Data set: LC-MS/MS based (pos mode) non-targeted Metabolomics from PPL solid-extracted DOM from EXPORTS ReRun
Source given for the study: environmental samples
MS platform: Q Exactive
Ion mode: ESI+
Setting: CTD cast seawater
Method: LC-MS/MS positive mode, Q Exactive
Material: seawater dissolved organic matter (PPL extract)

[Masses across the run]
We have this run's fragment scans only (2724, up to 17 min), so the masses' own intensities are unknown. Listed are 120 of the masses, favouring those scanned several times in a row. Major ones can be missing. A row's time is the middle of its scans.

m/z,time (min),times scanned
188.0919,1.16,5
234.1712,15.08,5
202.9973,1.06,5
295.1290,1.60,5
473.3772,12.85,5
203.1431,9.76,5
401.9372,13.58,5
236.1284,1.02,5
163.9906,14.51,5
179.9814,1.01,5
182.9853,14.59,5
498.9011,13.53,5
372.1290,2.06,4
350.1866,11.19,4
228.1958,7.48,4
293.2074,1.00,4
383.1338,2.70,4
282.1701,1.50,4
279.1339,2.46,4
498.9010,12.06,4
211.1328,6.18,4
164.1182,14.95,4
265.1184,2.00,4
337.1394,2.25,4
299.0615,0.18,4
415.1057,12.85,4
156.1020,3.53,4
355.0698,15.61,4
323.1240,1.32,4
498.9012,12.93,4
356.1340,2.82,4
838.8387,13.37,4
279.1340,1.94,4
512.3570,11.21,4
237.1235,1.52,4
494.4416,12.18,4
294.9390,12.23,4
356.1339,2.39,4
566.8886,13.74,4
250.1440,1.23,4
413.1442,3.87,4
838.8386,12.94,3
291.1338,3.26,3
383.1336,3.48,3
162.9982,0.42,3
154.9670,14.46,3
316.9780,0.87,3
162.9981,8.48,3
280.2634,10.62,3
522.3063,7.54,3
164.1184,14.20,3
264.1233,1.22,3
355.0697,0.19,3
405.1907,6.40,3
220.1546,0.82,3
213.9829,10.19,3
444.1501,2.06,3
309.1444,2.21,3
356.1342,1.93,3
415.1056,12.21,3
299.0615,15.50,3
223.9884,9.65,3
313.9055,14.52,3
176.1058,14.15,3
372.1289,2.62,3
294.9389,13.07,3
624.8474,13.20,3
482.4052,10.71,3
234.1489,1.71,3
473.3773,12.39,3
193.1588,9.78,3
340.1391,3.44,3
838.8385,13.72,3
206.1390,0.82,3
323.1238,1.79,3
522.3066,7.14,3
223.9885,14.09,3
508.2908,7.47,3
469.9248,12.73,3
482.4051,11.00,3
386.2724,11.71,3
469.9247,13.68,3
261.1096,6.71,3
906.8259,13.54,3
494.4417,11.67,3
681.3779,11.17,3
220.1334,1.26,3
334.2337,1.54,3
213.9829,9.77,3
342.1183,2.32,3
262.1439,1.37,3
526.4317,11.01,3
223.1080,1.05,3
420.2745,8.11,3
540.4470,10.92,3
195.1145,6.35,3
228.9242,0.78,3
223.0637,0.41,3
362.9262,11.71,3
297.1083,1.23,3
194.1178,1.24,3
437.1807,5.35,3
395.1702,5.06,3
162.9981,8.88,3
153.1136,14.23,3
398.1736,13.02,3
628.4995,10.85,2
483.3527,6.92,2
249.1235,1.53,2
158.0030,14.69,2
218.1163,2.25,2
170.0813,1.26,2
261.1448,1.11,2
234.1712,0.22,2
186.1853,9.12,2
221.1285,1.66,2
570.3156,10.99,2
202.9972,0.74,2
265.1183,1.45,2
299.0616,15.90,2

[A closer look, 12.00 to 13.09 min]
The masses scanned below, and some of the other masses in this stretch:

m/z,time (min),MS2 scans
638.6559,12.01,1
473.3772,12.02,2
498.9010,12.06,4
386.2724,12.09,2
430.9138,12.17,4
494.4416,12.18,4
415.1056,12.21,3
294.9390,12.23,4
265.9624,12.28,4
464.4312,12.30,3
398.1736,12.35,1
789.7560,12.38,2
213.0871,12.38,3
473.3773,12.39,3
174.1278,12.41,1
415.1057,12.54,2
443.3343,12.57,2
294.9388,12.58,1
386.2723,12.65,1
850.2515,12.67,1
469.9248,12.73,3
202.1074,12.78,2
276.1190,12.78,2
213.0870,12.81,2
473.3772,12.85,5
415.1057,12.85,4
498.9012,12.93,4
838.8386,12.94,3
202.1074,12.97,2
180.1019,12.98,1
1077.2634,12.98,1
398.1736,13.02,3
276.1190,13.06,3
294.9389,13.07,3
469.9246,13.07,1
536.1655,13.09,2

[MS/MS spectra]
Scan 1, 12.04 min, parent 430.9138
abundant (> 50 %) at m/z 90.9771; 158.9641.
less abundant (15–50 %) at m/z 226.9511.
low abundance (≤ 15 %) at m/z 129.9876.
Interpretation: Likely salt cluster ion.

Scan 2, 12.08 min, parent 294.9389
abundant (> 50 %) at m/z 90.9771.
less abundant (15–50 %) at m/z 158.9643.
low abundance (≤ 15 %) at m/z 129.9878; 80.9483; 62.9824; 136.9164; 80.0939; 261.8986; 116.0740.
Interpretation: Likely salt cluster ion.

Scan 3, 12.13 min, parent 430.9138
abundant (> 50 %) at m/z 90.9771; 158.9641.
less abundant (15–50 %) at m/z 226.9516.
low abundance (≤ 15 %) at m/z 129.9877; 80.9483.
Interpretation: Likely salt cluster ion.

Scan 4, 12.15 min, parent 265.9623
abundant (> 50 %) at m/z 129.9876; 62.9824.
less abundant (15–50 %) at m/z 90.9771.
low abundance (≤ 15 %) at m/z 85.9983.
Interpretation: Likely inorganic or metal-containing ion.

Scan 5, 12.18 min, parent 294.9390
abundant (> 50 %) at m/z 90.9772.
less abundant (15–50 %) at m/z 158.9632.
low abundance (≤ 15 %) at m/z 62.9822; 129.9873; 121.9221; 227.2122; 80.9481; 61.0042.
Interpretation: Likely salt cluster ion.

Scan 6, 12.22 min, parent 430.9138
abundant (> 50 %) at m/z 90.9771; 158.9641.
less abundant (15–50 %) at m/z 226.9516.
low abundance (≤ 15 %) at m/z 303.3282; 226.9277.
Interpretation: Likely salt cluster ion.

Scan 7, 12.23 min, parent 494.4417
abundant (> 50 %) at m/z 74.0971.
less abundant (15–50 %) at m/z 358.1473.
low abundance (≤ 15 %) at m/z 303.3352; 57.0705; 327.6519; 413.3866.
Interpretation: Low-mass fragments fit 74.0971 C4H12N+, 57.0705 C4H9+. Formula: undetermined. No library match.

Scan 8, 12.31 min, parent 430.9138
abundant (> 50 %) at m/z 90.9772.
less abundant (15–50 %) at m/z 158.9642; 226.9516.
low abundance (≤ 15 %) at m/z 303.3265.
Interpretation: Likely salt cluster ion.

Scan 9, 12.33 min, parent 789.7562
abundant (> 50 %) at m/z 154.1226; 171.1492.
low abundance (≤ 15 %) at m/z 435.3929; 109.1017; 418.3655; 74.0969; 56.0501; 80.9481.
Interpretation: Low-mass fragments fit 171.1492 C9H19N2O+, 154.1226 C9H16NO+, 109.1017 C8H13+. Formula: undetermined. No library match.

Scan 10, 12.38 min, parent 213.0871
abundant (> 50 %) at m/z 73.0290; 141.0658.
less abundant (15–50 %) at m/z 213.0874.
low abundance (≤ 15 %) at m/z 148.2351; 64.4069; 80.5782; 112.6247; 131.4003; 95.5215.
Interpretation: C9H13N2O4+; most likely C9H12N2O4 as [M+H]+. No structure assigned.
Structure candidates for C9H12N2O4 [M+H]+, most likely first: 15% 3-[3-(2-carboxyethyl)imidazol-3-ium-1-yl]propanoic acid, O=C([O-])CC[n+]1ccn(CCC(=O)O)c1; 85% not listed
Fragment ions: 73.0290: C3H5O2+ (C6H8N2O2 lost); 141.0658: C6H9N2O2+ (C3H4O2 lost); 213.0874: C9H13N2O4+ (precursor)

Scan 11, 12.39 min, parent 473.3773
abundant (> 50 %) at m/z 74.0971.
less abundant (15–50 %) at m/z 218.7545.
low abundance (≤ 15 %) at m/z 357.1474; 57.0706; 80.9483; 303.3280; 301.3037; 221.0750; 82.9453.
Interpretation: Low-mass fragments fit 74.0971 C4H12N+. Formula candidates: C26H53N2O3S+, score 0.13. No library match.

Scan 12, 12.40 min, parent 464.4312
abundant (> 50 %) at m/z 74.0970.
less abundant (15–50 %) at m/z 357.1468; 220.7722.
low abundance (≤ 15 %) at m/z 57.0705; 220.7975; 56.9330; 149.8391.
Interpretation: Low-mass fragments fit 74.0970 C4H12N+, 57.0705 C4H9+. Formula: undetermined. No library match.

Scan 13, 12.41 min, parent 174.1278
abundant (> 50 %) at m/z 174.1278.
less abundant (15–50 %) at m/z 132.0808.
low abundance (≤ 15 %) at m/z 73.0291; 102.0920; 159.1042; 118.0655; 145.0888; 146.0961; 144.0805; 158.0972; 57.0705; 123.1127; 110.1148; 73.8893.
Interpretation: [M+H]+ of C12H15N, probably 2,2,4-Trimethyl-1,2-dihydroquinoline, CC1=CC(C)(C)Nc2ccccc21.
Structure candidates for C12H15N [M+H]+, most likely first: 76% 2,2,4-Trimethyl-1,2-dihydroquinoline, CC1=CC(C)(C)Nc2ccccc21; 24% not listed
Fragment ions: 57.0705: C4H9+ (C8H7N lost); 118.0655: C8H8N+ (C4H8 lost); 132.0808: C9H10N+ (C3H6 lost); 144.0805: C10H10N+ (C2H6 lost); 145.0888: C10H11N+•; 146.0961: C10H12N+ (C2H4 lost); 158.0972: C11H12N+ (CH4 lost); 159.1042: C11H13N+•; 174.1278: C12H16N+ (precursor)

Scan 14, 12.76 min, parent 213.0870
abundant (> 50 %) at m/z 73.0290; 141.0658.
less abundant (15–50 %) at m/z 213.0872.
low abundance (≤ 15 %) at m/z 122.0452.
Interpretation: C9H13N2O4+; most likely C9H12N2O4 as [M+H]+. No structure assigned.
Fragment ions: 73.0290: C3H5O2+ (C6H8N2O2 lost); 122.0452: C3H8NO4+ (C6H5N lost); 141.0658: C6H9N2O2+ (C3H4O2 lost); 213.0872: C9H13N2O4+ (precursor)

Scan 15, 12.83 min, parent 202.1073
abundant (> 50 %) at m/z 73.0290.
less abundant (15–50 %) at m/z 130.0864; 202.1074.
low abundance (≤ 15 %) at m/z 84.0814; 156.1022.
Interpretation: Composition C9H16NO4+; not identified further. Class: Carboxylic acids and derivatives.
Fragment ions: 73.0290: C3H5O2+ (C6H11NO2 lost); 130.0864: C6H12NO2+ (C3H4O2 lost); 202.1074: C9H16NO4+ (precursor)

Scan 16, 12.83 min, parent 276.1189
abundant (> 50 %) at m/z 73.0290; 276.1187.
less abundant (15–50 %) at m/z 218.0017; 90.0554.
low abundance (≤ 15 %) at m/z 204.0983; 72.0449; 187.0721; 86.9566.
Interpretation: Composition C10H18N3O6+; not identified further.
Fragment ions: 72.0449: C3H6NO+; 73.0290: C3H5O2+; 90.0554: C3H8NO2+ (C7H10N2O4 lost); 187.0721: C7H11N2O4+ (C3H7NO2 lost); 204.0983: C7H14N3O4+ (C3H4O2 lost); 276.1187: C10H18N3O6+ (precursor)

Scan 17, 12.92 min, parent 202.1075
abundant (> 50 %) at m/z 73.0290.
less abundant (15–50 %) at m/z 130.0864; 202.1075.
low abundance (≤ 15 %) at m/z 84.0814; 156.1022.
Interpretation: Composition C9H16NO4+; not identified further. Class: Carboxylic acids and derivatives.
Fragment ions: 73.0290: C3H5O2+ (C6H11NO2 lost); 130.0864: C6H12NO2+ (C3H4O2 lost); 202.1075: C9H16NO4+ (precursor)

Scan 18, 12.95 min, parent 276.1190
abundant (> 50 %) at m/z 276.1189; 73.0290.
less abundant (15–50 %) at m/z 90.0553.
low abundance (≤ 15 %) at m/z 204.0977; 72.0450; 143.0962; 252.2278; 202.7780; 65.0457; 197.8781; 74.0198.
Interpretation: Composition C10H18N3O6+; not identified further.
Fragment ions: 72.0450: C3H6NO+; 73.0290: C3H5O2+; 90.0553: C3H8NO2+ (C7H10N2O4 lost); 204.0977: C7H14N3O4+ (C3H4O2 lost); 276.1189: C10H18N3O6+ (precursor)

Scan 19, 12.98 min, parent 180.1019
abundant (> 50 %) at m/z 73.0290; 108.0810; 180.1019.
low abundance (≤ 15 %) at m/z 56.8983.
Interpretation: C10H14NO2+; most likely C10H13NO2 as [M+H]+. No structure assigned.
Fragment ions: 73.0290: C3H5O2+ (C7H9N lost); 108.0810: C7H10N+ (C3H4O2 lost); 180.1019: C10H14NO2+ (precursor)

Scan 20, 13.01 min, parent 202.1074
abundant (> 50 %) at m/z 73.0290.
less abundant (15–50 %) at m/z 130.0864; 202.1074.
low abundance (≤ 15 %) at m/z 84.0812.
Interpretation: Composition C9H16NO4+; not identified further. Class: Carboxylic acids and derivatives.
Fragment ions: 73.0290: C3H5O2+ (C6H11NO2 lost); 130.0864: C6H12NO2+ (C3H4O2 lost); 202.1074: C9H16NO4+ (precursor)

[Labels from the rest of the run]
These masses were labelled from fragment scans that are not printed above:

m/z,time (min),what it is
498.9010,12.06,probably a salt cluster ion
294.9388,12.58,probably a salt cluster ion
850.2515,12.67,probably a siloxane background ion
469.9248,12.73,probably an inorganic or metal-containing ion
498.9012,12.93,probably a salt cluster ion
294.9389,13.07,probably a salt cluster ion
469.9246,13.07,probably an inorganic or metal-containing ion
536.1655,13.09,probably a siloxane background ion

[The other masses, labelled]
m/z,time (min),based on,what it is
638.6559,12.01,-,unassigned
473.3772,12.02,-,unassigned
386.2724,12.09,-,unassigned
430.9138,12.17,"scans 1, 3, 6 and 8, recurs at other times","probably a salt cluster ion (perhaps background, or a peak's tail)"
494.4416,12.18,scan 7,unassigned
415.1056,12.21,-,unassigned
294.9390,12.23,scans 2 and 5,probably a salt cluster ion
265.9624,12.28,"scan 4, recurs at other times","probably an inorganic or metal-containing ion (perhaps background, or a peak's tail)"
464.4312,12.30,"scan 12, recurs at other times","unassigned (perhaps background, or a peak's tail)"
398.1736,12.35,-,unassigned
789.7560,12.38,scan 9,unassigned
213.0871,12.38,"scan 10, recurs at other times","probably C9H12N2O4 [M+H]+ (perhaps background, or a peak's tail)"
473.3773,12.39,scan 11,unassigned
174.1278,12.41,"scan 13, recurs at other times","likely 2,2,4-Trimethyl-1,2-dihydroquinoline, C12H15N [M+H]+, usually a lab contaminant (perhaps background, or a peak's tail)"
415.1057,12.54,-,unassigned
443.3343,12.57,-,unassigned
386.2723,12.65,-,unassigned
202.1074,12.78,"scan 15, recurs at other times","C9H16NO4+ (perhaps background, or a peak's tail)"
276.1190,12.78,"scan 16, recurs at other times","C10H18N3O6+ (perhaps background, or a peak's tail)"
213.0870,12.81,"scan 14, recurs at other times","probably C9H12N2O4 [M+H]+ (perhaps background, or a peak's tail)"
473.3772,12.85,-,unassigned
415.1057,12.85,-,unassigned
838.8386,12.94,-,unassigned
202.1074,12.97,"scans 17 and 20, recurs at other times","C9H16NO4+ (perhaps background, or a peak's tail)"
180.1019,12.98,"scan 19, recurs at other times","probably C10H13NO2 [M+H]+ (perhaps background, or a peak's tail)"
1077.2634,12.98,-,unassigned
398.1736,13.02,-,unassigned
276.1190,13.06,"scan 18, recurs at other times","C10H18N3O6+ (perhaps background, or a peak's tail)"